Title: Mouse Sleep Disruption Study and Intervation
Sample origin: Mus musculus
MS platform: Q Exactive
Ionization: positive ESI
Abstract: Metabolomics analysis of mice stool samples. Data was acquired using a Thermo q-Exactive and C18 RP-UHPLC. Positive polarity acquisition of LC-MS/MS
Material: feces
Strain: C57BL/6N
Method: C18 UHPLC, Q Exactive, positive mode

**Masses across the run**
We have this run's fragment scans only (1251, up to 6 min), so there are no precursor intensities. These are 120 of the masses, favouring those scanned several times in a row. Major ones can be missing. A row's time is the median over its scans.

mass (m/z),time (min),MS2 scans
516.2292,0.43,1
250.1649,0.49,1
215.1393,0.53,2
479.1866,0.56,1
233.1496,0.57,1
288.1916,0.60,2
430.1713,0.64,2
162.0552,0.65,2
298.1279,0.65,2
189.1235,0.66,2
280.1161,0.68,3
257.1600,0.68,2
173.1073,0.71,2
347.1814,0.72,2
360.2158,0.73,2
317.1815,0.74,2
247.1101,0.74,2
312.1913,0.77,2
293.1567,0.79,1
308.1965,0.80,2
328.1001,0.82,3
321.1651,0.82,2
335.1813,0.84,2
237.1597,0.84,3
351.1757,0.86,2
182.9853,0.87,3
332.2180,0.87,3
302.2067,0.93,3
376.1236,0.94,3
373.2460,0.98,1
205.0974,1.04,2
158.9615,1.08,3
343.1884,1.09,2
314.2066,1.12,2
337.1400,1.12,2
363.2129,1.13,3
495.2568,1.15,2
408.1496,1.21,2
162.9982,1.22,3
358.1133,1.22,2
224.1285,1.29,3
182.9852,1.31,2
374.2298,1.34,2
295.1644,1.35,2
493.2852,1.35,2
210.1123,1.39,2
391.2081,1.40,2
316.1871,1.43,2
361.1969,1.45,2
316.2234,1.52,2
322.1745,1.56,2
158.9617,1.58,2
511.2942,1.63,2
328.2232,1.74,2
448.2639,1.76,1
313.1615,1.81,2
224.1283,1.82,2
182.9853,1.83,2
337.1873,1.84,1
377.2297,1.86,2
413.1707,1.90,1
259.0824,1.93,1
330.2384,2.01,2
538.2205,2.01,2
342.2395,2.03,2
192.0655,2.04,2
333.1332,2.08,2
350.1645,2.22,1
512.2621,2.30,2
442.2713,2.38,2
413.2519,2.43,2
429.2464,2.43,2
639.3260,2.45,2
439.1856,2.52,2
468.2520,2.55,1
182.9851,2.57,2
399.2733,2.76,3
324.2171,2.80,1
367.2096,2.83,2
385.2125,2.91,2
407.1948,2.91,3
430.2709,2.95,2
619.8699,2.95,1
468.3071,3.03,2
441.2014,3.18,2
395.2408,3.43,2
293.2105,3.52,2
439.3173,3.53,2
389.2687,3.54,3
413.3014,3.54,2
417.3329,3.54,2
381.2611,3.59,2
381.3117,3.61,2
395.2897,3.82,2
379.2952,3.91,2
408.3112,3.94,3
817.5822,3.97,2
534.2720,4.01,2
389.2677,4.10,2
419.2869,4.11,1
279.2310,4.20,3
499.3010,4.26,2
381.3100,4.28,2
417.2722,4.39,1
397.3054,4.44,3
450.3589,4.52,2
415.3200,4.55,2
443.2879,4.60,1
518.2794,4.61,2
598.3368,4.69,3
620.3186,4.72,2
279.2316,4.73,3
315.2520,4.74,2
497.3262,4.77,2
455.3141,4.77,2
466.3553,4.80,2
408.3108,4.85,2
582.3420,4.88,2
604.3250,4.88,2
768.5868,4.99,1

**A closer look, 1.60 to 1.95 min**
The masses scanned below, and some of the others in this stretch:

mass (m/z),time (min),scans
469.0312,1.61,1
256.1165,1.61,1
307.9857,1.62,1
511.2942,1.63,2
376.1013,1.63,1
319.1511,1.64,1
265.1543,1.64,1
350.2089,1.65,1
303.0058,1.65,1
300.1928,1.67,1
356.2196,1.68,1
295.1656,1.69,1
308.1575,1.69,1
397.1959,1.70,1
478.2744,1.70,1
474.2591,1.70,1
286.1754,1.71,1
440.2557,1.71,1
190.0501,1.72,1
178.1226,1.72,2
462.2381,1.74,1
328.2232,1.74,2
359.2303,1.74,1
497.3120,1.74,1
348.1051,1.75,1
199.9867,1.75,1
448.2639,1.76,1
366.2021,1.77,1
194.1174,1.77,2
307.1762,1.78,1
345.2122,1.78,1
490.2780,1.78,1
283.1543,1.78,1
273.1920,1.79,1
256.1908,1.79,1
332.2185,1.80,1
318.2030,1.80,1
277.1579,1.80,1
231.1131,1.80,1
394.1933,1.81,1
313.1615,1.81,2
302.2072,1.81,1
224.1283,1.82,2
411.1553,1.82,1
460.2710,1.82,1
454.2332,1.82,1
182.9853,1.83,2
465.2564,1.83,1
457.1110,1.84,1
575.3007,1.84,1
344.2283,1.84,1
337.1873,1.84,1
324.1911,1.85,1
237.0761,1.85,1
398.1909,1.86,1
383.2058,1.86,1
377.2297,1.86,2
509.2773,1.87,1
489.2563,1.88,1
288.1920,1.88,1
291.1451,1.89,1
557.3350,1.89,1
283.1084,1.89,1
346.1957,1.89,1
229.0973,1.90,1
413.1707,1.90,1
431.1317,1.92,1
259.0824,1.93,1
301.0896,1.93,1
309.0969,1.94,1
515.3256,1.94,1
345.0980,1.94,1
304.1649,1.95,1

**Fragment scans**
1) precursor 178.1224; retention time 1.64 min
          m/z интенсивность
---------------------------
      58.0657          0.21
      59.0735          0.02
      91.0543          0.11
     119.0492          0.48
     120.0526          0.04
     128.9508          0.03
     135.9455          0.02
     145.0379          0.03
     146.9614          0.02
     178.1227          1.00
Likely trimethyl(phenacyl)azanium, C[N+](C)(C)CC(=O)c1ccccc1 (C11H16NO, [M]+). A better scan would help confirm this.
Chance of each structure for C11H16NO [M]+: trimethyl(phenacyl)azanium, C[N+](C)(C)CC(=O)c1ccccc1, p=72%; none of these, p=28%
Assigned peaks: 58.0657 C3H8N+ dimethyliminium; 91.0543 C7H7+ (loss of C4H9NO); 119.0492 C8H7O+ from *CC(=O)c1ccccc1; 178.1227 precursor

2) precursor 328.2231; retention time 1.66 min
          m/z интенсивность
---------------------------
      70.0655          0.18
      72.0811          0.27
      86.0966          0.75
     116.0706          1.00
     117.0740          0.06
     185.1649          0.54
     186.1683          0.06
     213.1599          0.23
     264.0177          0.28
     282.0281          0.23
Likely formula C16H29N3O4 ([M+H]+, ion C16H30N3O4+). Class: Carboxylic acids and derivatives.
Chance of each structure for C16H29N3O4 [M+H]+: Ile-Val-Pro, CCC(C)C(N)C(=O)NC(C(=O)N1CCCC1C(=O)O)C(C)C, p=10%; Val-Ile-Pro, CCC(C)C(NC(=O)C(N)C(C)C)C(=O)N1CCCC1C(=O)O, p=8%; Leu-Val-Pro, CC(C)CC(N)C(=O)NC(C(=O)N1CCCC1C(=O)O)C(C)C, p=6%; Val-Leu-Pro, CC(C)CC(NC(=O)C(N)C(C)C)C(=O)N1CCCC1C(=O)O, p=4%; none of these, p=72%
Assigned peaks: 70.0655 C4H8N+; 72.0811 C4H10N+; 86.0966 C5H12N+; 116.0706 C5H10NO2+; 185.1649 C10H21N2O+ (loss of C6H9NO3); 213.1599 C11H21N2O2+ (loss of C5H9NO2)

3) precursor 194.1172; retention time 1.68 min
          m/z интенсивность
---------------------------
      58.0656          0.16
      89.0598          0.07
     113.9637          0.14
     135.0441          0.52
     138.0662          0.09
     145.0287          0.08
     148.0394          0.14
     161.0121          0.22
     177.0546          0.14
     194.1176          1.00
Likely formula C11H15NO2 ([M+H]+, ion C11H16NO2+).

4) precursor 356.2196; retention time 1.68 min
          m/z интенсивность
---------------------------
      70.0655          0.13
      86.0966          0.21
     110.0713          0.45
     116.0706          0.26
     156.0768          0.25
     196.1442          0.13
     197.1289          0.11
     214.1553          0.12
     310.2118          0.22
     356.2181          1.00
Tentative composition C17H30N3O5+. A better scan would help confirm this.
Assigned peaks: 70.0655 C4H8N+; 86.0966 C5H12N+; 110.0713 C5H8N3+; 116.0706 C5H10NO2+; 156.0768 C6H10N3O2+; 196.1442 C10H18N3O+ (loss of C7H12O4); 197.1289 C10H17N2O2+ (loss of C7H13NO3); 214.1553 C10H20N3O2+ (loss of C7H10O3); 310.2118 C16H28N3O3+ (loss of CH2O2); 356.2181 precursor

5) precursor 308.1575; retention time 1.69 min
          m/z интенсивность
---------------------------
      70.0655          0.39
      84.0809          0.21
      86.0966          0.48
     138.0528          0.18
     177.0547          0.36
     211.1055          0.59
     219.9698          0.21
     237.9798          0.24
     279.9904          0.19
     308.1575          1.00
Likely formula C13H23N3O4 ([M+Na]+, ion C13H23N3NaO4+). A better scan would help confirm this.
Assigned peaks: 70.0655 C4H8N+; 84.0809 C5H10N+; 86.0966 C5H12N+; 138.0528 C5H9NNaO2+ (loss of C8H14N2O2); 177.0547 C10H9O3+; 211.1055 C8H16N2NaO3+ (loss of C5H7NO); 308.1575 precursor

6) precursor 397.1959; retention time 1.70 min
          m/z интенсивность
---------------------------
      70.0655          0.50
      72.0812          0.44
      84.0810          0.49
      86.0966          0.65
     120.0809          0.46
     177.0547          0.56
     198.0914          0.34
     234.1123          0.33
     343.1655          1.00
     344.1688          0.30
Likely formula C19H28N2O7 ([M+H]+, ion C19H29N2O7+). A better scan would help confirm this.
Assigned peaks: 70.0655 C4H8N+; 72.0812 C4H10N+; 84.0810 C5H10N+; 86.0966 C5H12N+; 120.0809 C8H10N+; 177.0547 C10H9O3+; 198.0914 C13H12NO+; 234.1123 C13H16NO3+ (loss of C6H13NO4); 343.1655 C19H23N2O4+ (loss of 3 H2O)

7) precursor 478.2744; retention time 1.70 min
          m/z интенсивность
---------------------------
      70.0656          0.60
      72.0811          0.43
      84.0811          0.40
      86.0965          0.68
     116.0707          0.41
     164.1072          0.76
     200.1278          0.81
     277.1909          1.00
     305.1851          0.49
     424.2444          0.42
Precursor loses 3 H2O to 424.2444. Fragments with one fitting formula: 116.0707 C5H10NO2+, 86.0965 C5H12N+, 84.0811 C5H10N+, 72.0811 C4H10N+, 70.0656 C4H8N+.

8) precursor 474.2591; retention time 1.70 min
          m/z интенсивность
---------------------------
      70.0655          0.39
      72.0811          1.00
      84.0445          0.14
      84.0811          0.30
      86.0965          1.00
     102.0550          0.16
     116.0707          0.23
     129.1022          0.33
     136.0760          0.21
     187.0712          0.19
Likely formula C20H35N5O8 ([M+H]+, ion C20H36N5O8+).
Assigned peaks: 70.0655 C4H8N+; 72.0811 C4H10N+; 84.0445 C4H6NO+; 84.0811 C5H10N+; 86.0965 C5H12N+; 102.0550 C4H8NO2+; 116.0707 C5H10NO2+; 129.1022 C6H13N2O+; 136.0760 C8H10NO+; 187.0712 C7H11N2O4+

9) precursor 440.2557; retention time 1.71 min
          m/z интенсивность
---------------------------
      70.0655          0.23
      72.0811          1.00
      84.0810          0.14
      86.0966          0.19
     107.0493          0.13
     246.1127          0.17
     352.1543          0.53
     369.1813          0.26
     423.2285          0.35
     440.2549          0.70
Candidate ion formulas, none certain: C20H39N3NaO4S+, score 0.74; C25H34N3O4+, score 0.26. The first would be C20H39N3O4S as [M+Na]+. Assuming C20H39N3NaO4S+: assigned ions: 423.2285 C20H36N2NaO4S+, 369.1813 C16H30N2NaO4S+, 352.1543 C16H27NNaO4S+, 246.1127 C9H21NNaO3S+, 107.0493 C7H7O+, 86.0966 C5H12N+, 84.0810 C5H10N+, 72.0811 C4H10N+, 70.0655 C4H8N+. Precursor loses NH3 to 423.2285.

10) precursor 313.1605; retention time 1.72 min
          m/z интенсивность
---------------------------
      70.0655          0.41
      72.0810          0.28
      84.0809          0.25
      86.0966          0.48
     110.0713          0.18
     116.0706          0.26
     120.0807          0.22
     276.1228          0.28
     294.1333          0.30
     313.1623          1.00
Fragments with one fitting formula: 116.0706 C5H10NO2+, 86.0966 C5H12N+, 84.0809 C5H10N+, 72.0810 C4H10N+, 70.0655 C4H8N+.

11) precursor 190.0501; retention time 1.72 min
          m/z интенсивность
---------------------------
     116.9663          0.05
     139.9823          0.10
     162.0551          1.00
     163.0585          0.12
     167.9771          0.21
[M+H]+ of C10H7NO3; best candidate, uncertain: Kynurenic acid, O=C(O)c1cc(=O)c2ccccc2[nH]1. Class: Quinolines and derivatives.
Chance of each structure for C10H7NO3 [M+H]+: Kynurenic acid, O=C(O)c1cc(=O)c2ccccc2[nH]1, p=60%; none of these, p=40%
Assigned peaks: 162.0551 C9H8NO2+ (loss of CO)

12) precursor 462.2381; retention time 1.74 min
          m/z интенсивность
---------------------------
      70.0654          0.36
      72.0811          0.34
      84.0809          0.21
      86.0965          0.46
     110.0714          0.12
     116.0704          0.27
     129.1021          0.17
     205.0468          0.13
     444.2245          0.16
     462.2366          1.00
Candidate ion formulas, none certain: C27H32N3O4+, score 0.76. The first would be C27H31N3O4 as [M+H]+. Assuming C27H32N3O4+: fragments: 129.1021 C6H13N2O+, 116.0704 C5H10NO2+, 110.0714 C5H8N3+, 86.0965 C5H12N+, 84.0809 C5H10N+, 72.0811 C4H10N+, 70.0654 C4H8N+.

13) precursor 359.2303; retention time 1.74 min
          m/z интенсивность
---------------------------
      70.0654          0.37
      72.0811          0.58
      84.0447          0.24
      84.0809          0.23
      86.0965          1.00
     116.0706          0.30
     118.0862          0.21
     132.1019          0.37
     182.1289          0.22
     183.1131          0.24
[M+H]+ of C16H30N4O5; a weak lead is Gln-Val-Leu, CC(C)CC(NC(=O)C(NC(=O)C(N)CCC(N)=O)C(C)C)C(=O)O or something close to it.
Chance of each structure for C16H30N4O5 [M+H]+: Gln-Val-Leu, CC(C)CC(NC(=O)C(NC(=O)C(N)CCC(N)=O)C(C)C)C(=O)O, p=18%; Gln-Val-Ile, CCC(C)C(NC(=O)C(NC(=O)C(N)CCC(N)=O)C(C)C)C(=O)O, p=10%; Gln-Leu-Val, CC(C)CC(NC(=O)C(N)CCC(N)=O)C(=O)NC(C(=O)O)C(C)C, p=5%; none of these, p=67%
Assigned peaks: 70.0654 C4H8N+; 72.0811 C4H10N+; 84.0447 C4H6NO+; 84.0809 C5H10N+; 86.0965 C5H12N+; 116.0706 C5H10NO2+; 118.0862 C5H12NO2+; 132.1019 C6H14NO2+; 182.1289 C9H16N3O+ (loss of C7H15NO4); 183.1131 C9H15N2O2+ (loss of C7H16N2O3)

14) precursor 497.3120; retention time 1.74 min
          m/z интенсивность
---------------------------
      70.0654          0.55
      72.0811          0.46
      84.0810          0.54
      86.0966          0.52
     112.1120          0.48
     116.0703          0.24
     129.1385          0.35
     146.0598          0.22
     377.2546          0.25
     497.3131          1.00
Fragments with one fitting formula: 129.1385 C7H17N2+, 116.0703 C5H10NO2+, 112.1120 C7H14N+, 86.0966 C5H12N+, 84.0810 C5H10N+, 72.0811 C4H10N+, 70.0654 C4H8N+.

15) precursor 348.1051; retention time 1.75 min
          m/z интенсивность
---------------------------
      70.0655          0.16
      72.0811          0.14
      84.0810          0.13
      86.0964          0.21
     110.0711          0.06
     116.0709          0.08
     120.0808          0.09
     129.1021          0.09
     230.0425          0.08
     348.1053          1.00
Fragments with one fitting formula: 120.0808 C8H10N+, 116.0709 C5H10NO2+, 86.0964 C5H12N+, 84.0810 C5H10N+, 72.0811 C4H10N+, 70.0655 C4H8N+.

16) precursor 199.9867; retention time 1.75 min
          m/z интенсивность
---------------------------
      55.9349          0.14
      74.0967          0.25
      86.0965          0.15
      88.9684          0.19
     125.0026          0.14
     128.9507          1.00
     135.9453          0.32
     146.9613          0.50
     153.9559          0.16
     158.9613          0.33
Likely inorganic or metal-containing ion.

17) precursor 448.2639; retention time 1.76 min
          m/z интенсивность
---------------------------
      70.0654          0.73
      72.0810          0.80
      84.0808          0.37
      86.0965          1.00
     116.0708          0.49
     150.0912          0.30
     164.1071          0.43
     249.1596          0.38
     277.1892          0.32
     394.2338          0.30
Precursor loses 3 H2O to 394.2338. Fragments with one fitting formula: 116.0708 C5H10NO2+, 86.0965 C5H12N+, 84.0808 C5H10N+, 72.0810 C4H10N+, 70.0654 C4H8N+.

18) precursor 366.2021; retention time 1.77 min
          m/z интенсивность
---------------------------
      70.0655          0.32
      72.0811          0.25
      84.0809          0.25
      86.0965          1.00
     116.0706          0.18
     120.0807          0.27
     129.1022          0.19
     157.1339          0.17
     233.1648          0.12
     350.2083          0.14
[M+H]+ of C18H27N3O5; a weak lead is Leu-Ala-Tyr, CC(C)CC(N)C(=O)NC(C)C(=O)NC(Cc1ccc(O)cc1)C(=O)O or something close to it. Class: Polypeptides.
Assigned peaks: 70.0655 C4H8N+; 72.0811 C4H10N+; 84.0809 C5H10N+; 86.0965 C5H12N+; 116.0706 C5H10NO2+; 120.0807 C8H10N+; 129.1022 C6H13N2O+; 157.1339 C8H17N2O+; 233.1648 C14H21N2O+ (loss of C4H7NO4)

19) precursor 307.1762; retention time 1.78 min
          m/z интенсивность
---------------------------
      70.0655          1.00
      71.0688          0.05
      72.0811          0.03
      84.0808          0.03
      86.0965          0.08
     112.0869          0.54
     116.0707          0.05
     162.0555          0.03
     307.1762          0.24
Candidate ion formulas, none certain: C15H23N4O3+, score 0.67. The first would be C15H22N4O3 as [M+H]+. Assuming C15H23N4O3+: fragments: 116.0707 C5H10NO2+, 112.0869 C5H10N3+, 86.0965 C5H12N+, 70.0655 C4H8N+.

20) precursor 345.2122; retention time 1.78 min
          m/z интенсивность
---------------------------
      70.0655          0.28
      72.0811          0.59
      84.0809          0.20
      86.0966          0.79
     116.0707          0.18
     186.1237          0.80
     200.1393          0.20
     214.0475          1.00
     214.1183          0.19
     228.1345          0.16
Likely formula C15H28N4O5 ([M+H]+, ion C15H29N4O5+). A better scan would help confirm this.
Chance of each structure for C15H28N4O5 [M+H]+: Val-Asn-Ile, CCC(C)C(NC(=O)C(CC(N)=O)NC(=O)C(N)C(C)C)C(=O)O, p=15%; Val-Asn-Leu, CC(C)CC(NC(=O)C(CC(N)=O)NC(=O)C(N)C(C)C)C(=O)O, p=4%; none of these, p=81%
Assigned peaks: 70.0655 C4H8N+; 72.0811 C4H10N+; 84.0809 C5H10N+; 86.0966 C5H12N+; 116.0707 C5H10NO2+; 186.1237 C8H16N3O2+ (loss of C7H13NO3); 200.1393 C9H18N3O2+ (loss of C6H11NO3); 214.1183 C9H16N3O3+ (loss of C6H13NO2); 228.1345 C10H18N3O3+ (loss of C5H11NO2)

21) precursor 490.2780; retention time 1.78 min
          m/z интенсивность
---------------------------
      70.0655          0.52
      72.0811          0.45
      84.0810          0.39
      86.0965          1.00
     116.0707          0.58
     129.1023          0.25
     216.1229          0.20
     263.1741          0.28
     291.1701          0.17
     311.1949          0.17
Likely formula C22H39N3O9 ([M+H]+, ion C22H40N3O9+). A better scan would help confirm this.
Assigned peaks: 70.0655 C4H8N+; 72.0811 C4H10N+; 84.0810 C5H10N+; 86.0965 C5H12N+; 116.0707 C5H10NO2+; 129.1023 C6H13N2O+; 216.1229 C10H18NO4+; 263.1741 C15H23N2O2+; 311.1949 C16H27N2O4+ (loss of C6H13NO5)

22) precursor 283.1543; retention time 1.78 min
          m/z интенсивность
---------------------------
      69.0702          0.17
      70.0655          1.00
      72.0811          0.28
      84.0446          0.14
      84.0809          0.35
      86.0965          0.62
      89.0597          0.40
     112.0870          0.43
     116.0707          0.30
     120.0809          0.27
Fragments with one fitting formula: 120.0809 C8H10N+, 116.0707 C5H10NO2+, 89.0597 C4H9O2+, 86.0965 C5H12N+, 84.0809 C5H10N+, 84.0446 C4H6NO+, 72.0811 C4H10N+, 70.0655 C4H8N+, 69.0702 C5H9+.

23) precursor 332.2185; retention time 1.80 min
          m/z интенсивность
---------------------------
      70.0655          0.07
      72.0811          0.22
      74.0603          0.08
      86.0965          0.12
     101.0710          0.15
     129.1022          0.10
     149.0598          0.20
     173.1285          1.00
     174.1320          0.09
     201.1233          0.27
Likely formula C15H29N3O5 ([M+H]+, ion C15H30N3O5+).
Chance of each structure for C15H29N3O5 [M+H]+: Thr-Val-Leu, CC(C)CC(NC(=O)C(NC(=O)C(N)C(C)O)C(C)C)C(=O)O, p=21%; Thr-Val-Ile, CCC(C)C(NC(=O)C(NC(=O)C(N)C(C)O)C(C)C)C(=O)O, p=9%; none of these, p=70%
Assigned peaks: 70.0655 C4H8N+; 72.0811 C4H10N+; 74.0603 C3H8NO+; 86.0965 C5H12N+; 101.0710 C4H9N2O+; 129.1022 C6H13N2O+; 149.0598 C9H9O2+; 173.1285 C8H17N2O2+ (loss of C7H13NO3); 201.1233 C9H17N2O3+ (loss of C6H13NO2)

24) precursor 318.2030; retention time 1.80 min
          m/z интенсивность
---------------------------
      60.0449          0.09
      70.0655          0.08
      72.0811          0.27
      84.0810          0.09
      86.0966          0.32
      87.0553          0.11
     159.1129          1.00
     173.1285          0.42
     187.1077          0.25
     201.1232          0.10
Likely formula C14H27N3O5 ([M+H]+, ion C14H28N3O5+). Class: Carboxylic acids and derivatives.
Chance of each structure for C14H27N3O5 [M+H]+: Ser-Val-Ile, CCC(C)C(NC(=O)C(NC(=O)C(N)CO)C(C)C)C(=O)O, p=20%; Ser-Val-Leu, CC(C)CC(NC(=O)C(NC(=O)C(N)CO)C(C)C)C(=O)O, p=15%; Ser-Leu-Val, CC(C)CC(NC(=O)C(N)CO)C(=O)NC(C(=O)O)C(C)C, p=7%; none of these, p=58%
Assigned peaks: 60.0449 C2H6NO+; 70.0655 C4H8N+; 72.0811 C4H10N+; 84.0810 C5H10N+; 86.0966 C5H12N+; 87.0553 C3H7N2O+; 159.1129 C7H15N2O2+ (loss of C7H13NO3); 173.1285 C8H17N2O2+ (loss of C6H11NO3); 187.1077 C8H15N2O3+ (loss of C6H13NO2); 201.1232 C9H17N2O3+ (loss of C5H11NO2)

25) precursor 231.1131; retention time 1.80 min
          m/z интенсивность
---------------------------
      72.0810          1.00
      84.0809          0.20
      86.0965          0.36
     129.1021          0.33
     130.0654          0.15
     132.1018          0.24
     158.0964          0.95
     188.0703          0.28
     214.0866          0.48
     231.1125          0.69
[M+H]+ of C13H14N2O2; best candidate, uncertain: Tetrahydroharman-3-carboxylic acid, CC1NC(C(=O)O)Cc2c1[nH]c1ccccc21. Class: Harmala alkaloids.
Chance of each structure for C13H14N2O2 [M+H]+: Tetrahydroharman-3-carboxylic acid, CC1NC(C(=O)O)Cc2c1[nH]c1ccccc21, p=66%; none of these, p=34%
Assigned peaks: 72.0810 C4H10N+ (loss of C9H5NO2); 84.0809 C5H10N+ (loss of C8H5NO2); 130.0654 C9H8N+ (loss of C4H7NO2); 158.0964 C11H12N+ (loss of C2H3NO2); 188.0703 C11H10NO2+ (loss of C2H5N); 214.0866 C13H12NO2+ (loss of NH3); 231.1125 precursor

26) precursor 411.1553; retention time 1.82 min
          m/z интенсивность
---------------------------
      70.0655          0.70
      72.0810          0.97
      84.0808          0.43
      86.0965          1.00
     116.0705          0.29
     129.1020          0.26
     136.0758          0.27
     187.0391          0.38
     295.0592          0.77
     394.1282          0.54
Precursor loses NH3 to 394.1282. Fragments with one fitting formula: 116.0705 C5H10NO2+, 86.0965 C5H12N+, 84.0808 C5H10N+, 72.0810 C4H10N+, 70.0655 C4H8N+.

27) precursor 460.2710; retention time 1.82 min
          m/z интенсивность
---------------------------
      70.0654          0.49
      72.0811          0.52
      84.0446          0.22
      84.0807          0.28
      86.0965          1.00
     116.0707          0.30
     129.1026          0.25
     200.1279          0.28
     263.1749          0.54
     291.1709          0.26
Fragments with one fitting formula: 116.0707 C5H10NO2+, 86.0965 C5H12N+, 84.0807 C5H10N+, 84.0446 C4H6NO+, 72.0811 C4H10N+, 70.0654 C4H8N+.

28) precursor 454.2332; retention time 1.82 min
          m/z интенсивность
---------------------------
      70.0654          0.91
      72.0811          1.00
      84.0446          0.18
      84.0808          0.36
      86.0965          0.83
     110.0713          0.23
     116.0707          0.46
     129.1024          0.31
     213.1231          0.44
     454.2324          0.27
Candidate ion formulas, none certain: C25H32N3O5+, score 0.38. Fragments with one fitting formula: 116.0707 C5H10NO2+, 86.0965 C5H12N+, 84.0808 C5H10N+, 84.0446 C4H6NO+, 72.0811 C4H10N+, 70.0654 C4H8N+.

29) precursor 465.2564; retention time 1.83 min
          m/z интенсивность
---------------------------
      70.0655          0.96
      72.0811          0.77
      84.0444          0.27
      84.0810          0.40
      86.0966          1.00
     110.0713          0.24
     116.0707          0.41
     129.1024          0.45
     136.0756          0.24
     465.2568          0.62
Tentative composition C19H37N4O9+. Another ion of the same compound would help confirm this.
Assigned peaks: 70.0655 C4H8N+; 72.0811 C4H10N+; 84.0444 C4H6NO+; 84.0810 C5H10N+; 86.0966 C5H12N+; 110.0713 C5H8N3+; 116.0707 C5H10NO2+; 129.1024 C6H13N2O+; 136.0756 C8H10NO+; 465.2568 precursor

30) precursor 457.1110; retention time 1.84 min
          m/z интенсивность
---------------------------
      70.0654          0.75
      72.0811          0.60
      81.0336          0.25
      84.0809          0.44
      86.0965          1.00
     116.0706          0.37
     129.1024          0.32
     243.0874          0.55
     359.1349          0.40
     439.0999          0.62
Likely flavin mononucleotide, Cc1cc2nc3c(O)nc(=O)nc-3n(CC(O)C(O)C(O)COP(=O)(O)O)c2cc1C (C17H21N4O9P, [M+H]+). Class: Pteridines and derivatives.
Chance of each structure for C17H21N4O9P [M+H]+: flavin mononucleotide, Cc1cc2nc3c(O)nc(=O)nc-3n(CC(O)C(O)C(O)COP(=O)(O)O)c2cc1C, p=85%; Cc1cc2nc3c(=O)[nH]c(=O)nc-3n(CC(O)C(OP(=O)(O)O)C(O)CO)c2cc1C, p=4%; none of these, p=11%
Assigned peaks: 70.0654 C4H8N+; 72.0811 C4H10N+; 81.0336 C5H5O+; 84.0809 C5H10N+; 86.0965 C5H12N+; 116.0706 C5H10NO2+; 129.1024 C6H13N2O+; 359.1349 C17H19N4O5+ from *CC(O)C(O)C(O)Cn1c2nc(=O)nc(O)c-2nc2cc(C)c(C)cc21; 439.0999 C17H20N4O8P+ (loss of H2O)

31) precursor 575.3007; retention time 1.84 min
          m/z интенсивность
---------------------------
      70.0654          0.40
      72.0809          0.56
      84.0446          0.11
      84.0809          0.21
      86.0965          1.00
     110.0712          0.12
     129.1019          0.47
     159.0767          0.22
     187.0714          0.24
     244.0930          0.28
Likely formula C24H42N6O10 ([M+H]+, ion C24H43N6O10+). A better scan would help confirm this.
Assigned peaks: 70.0654 C4H8N+; 72.0809 C4H10N+; 84.0446 C4H6NO+; 84.0809 C5H10N+; 86.0965 C5H12N+; 110.0712 C5H8N3+; 129.1019 C6H13N2O+; 159.0767 C6H11N2O3+; 244.0930 C9H14N3O5+

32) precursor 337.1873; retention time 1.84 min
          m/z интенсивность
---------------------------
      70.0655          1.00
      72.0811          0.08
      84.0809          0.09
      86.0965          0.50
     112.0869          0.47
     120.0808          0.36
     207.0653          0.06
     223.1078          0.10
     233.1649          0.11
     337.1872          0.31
Candidate ion formulas, none certain: C16H25N4O4+, score 0.16. Fragments with one fitting formula: 120.0808 C8H10N+, 86.0965 C5H12N+, 84.0809 C5H10N+, 72.0811 C4H10N+, 70.0655 C4H8N+.

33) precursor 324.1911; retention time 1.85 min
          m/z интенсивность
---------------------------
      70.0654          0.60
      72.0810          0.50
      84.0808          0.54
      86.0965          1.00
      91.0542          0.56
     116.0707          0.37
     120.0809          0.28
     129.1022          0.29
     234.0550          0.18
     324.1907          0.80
Likely formula C14H27N3O4 ([M+Na]+, ion C14H27N3NaO4+).
Assigned peaks: 70.0654 C4H8N+; 72.0810 C4H10N+; 84.0808 C5H10N+; 86.0965 C5H12N+; 91.0542 C7H7+; 116.0707 C5H10NO2+; 120.0809 C8H10N+; 129.1022 C6H13N2O+ (loss of C8H14NNaO3); 324.1907 precursor

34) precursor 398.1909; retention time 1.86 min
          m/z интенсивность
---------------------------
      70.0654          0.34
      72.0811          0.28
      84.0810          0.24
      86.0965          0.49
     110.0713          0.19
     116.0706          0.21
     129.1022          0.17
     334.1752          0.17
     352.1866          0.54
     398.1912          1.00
Tentative composition C18H28N3O7+.
Assigned peaks: 70.0654 C4H8N+; 72.0811 C4H10N+; 84.0810 C5H10N+; 86.0965 C5H12N+; 110.0713 C5H8N3+; 116.0706 C5H10NO2+; 129.1022 C6H13N2O+; 334.1752 C17H24N3O4+ (loss of CH2O2 + H2O); 352.1866 C17H26N3O5+ (loss of CH2O2); 398.1912 precursor

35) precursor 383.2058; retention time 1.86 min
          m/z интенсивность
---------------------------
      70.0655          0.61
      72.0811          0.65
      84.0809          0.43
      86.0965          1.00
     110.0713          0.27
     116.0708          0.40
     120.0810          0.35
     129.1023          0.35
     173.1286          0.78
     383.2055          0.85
Fragments with one fitting formula: 120.0810 C8H10N+, 116.0708 C5H10NO2+, 86.0965 C5H12N+, 84.0809 C5H10N+, 72.0811 C4H10N+, 70.0655 C4H8N+.

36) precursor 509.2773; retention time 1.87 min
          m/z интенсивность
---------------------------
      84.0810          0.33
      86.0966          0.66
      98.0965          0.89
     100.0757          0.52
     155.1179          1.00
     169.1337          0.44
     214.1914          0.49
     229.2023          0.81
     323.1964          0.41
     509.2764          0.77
Fragments with one fitting formula: 98.0965 C6H12N+, 86.0966 C5H12N+, 84.0810 C5H10N+.

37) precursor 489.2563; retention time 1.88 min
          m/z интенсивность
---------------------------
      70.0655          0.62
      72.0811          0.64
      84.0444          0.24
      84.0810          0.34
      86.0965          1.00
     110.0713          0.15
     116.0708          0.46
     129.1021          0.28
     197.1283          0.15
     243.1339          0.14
Likely formula C21H36N4O9 ([M+H]+, ion C21H37N4O9+). A better scan would help confirm this.
Assigned peaks: 70.0655 C4H8N+; 72.0811 C4H10N+; 84.0444 C4H6NO+; 84.0810 C5H10N+; 86.0965 C5H12N+; 110.0713 C5H8N3+; 116.0708 C5H10NO2+; 129.1021 C6H13N2O+; 197.1283 C10H17N2O2+; 243.1339 C11H19N2O4+

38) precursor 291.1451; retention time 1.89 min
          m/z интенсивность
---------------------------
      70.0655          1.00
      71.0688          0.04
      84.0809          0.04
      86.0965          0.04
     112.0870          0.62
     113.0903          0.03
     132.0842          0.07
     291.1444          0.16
Candidate ion formulas, none certain: C14H19N4O3+, score 0.74. The first would be C14H18N4O3 as [M+H]+. Assuming C14H19N4O3+: fragments: 112.0870 C5H10N3+, 84.0809 C5H10N+, 70.0655 C4H8N+.

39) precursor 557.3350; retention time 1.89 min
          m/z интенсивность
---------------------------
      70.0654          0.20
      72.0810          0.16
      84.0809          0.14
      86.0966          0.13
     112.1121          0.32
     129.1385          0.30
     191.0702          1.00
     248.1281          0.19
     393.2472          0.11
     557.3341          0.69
Likely formula C30H44N4O6 ([M+H]+, ion C30H45N4O6+).
Chance of each structure for C30H44N4O6 [M+H]+: COc1ccc(C=CC(=O)NCCCNCCCCN(CCCN)C(=O)CCc2ccc(O)c(O)c2)cc1OC (in silico), p=6%; COc1ccc(C=CC(=O)NCCCNCCCCNCCCNC(=O)CCc2ccc(O)c(O)c2)cc1OC (in silico), p=5%; none of these, p=89%
Assigned peaks: 70.0654 C4H8N+; 72.0810 C4H10N+; 84.0809 C5H10N+; 86.0966 C5H12N+; 112.1121 C7H14N+; 129.1385 C7H17N2+; 191.0702 C11H11O3+; 248.1281 C14H18NO3+; 393.2472 C20H33N4O4+ (loss of C10H12O2); 557.3341 precursor

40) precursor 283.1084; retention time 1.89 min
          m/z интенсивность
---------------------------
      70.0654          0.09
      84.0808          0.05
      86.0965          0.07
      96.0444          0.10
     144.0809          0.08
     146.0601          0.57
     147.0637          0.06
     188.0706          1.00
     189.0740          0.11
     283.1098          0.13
Composition C16H15N2O3+; not identified further. A better scan would help confirm this.
Chance of each structure for C16H15N2O3 [M]+: O=C(O)C(Cc1c[nH]c2ccccc12)[n+]1cccc(O)c1 (in silico), p=18%; none of these, p=82%
Assigned peaks: 70.0654 C4H8N+; 96.0444 C5H6NO+ (loss of C11H9NO2); 144.0809 C10H10N+ (loss of C6H5NO3); 146.0601 C9H8NO+ (loss of C7H7NO2); 188.0706 C11H10NO2+ (loss of C5H5NO); 283.1098 precursor

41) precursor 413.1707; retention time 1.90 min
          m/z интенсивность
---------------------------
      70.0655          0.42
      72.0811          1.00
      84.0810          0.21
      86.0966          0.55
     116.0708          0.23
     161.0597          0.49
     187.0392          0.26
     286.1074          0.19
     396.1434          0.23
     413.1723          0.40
Candidate ion formulas, none certain: C22H25N2O6+, score 0.81; C14H29N4O8S+, score 0.15. The first would be C22H24N2O6 as [M+H]+. Assuming C22H25N2O6+: assigned product ions: 396.1434 C22H22NO6+, 286.1074 C16H16NO4+, 187.0392 C11H7O3+, 161.0597 C10H9O2+, 116.0708 C5H10NO2+, 86.0966 C5H12N+, 84.0810 C5H10N+, 72.0811 C4H10N+, 70.0655 C4H8N+. Precursor loses NH3 to 396.1434.

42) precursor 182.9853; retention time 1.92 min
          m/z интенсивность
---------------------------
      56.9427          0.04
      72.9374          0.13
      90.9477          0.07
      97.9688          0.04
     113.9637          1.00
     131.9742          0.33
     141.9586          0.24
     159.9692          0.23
Likely inorganic or metal-containing ion.

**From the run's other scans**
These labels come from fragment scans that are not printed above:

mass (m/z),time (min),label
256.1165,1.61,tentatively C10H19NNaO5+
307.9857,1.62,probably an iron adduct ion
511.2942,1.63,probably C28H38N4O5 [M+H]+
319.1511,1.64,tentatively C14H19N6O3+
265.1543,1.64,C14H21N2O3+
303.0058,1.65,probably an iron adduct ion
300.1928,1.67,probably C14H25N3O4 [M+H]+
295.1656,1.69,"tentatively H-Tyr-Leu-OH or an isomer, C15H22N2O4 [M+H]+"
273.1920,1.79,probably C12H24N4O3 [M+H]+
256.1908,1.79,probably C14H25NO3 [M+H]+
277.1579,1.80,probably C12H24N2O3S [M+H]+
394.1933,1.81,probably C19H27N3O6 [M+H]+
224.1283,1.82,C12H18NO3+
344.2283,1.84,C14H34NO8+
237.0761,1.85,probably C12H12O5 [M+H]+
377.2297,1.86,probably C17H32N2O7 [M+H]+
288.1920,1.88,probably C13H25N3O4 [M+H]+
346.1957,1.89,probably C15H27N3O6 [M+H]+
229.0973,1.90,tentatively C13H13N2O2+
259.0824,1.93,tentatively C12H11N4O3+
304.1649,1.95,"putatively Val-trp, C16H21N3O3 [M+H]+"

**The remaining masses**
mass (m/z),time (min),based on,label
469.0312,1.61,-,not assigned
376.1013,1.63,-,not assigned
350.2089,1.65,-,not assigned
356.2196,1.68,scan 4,tentatively C17H30N3O5+
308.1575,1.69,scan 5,probably C13H23N3O4 [M+Na]+
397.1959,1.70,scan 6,probably C19H28N2O7 [M+H]+
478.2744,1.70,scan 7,not assigned
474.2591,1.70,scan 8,probably C20H35N5O8 [M+H]+
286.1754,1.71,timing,probably [M+H]+ of the molecule that gives 308.1575 (C13H23N3O4)
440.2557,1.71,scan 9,not assigned
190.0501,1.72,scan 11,"tentatively Kynurenic acid, C10H7NO3 [M+H]+"
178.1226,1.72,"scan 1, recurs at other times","likely trimethyl(phenacyl)azanium, C11H16NO [M]+ (perhaps background, or a peak's tail)"
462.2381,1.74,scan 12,not assigned
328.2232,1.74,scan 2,probably C16H29N3O4 [M+H]+
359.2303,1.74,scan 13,"tentatively Gln-Val-Leu or an isomer, C16H30N4O5 [M+H]+"
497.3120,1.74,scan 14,not assigned
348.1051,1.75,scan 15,not assigned
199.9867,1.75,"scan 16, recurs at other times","probably an inorganic or metal-containing ion (perhaps background, or a peak's tail)"
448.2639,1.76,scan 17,not assigned
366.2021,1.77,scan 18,"tentatively Leu-Ala-Tyr or an isomer, C18H27N3O5 [M+H]+"
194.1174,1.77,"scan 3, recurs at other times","probably C11H15NO2 [M+H]+ (perhaps background, or a peak's tail)"
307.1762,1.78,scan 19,not assigned
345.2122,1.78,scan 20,probably C15H28N4O5 [M+H]+
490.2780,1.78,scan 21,probably C22H39N3O9 [M+H]+
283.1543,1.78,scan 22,not assigned
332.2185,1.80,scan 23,probably C15H29N3O5 [M+H]+
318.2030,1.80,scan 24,probably C14H27N3O5 [M+H]+
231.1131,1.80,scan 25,"tentatively Tetrahydroharman-3-carboxylic acid, C13H14N2O2 [M+H]+"
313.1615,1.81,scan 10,not assigned
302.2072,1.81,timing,probably [M+H]+ of the molecule that gives 324.1911 (C14H27N3O4)
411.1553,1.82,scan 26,not assigned
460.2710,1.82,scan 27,not assigned
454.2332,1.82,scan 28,not assigned
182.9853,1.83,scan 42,probably an inorganic or metal-containing ion
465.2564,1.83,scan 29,tentatively C19H37N4O9+
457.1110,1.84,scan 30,"likely flavin mononucleotide, C17H21N4O9P [M+H]+"
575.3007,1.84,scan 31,probably C24H42N6O10 [M+H]+
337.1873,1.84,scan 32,not assigned
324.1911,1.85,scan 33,probably C14H27N3O4 [M+Na]+
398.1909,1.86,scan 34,tentatively C18H28N3O7+
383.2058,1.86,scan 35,not assigned
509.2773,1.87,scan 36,not assigned
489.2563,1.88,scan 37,probably C21H36N4O9 [M+H]+
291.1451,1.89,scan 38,not assigned
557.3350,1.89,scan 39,probably C30H44N4O6 [M+H]+
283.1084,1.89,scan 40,probably C16H15N2O3+
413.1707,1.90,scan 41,not assigned
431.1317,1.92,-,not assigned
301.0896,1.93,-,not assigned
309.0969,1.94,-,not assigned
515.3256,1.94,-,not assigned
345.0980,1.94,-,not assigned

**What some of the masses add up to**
- At 1.69 min, 2 masses probably come from one molecule, C13H23N3O4: 308.1575 [M+Na]+ and 286.1754 [M+H]+.
- At 1.85 min, 2 masses probably come from one molecule, C14H27N3O4: 324.1911 [M+Na]+ and 302.2072 [M+H]+.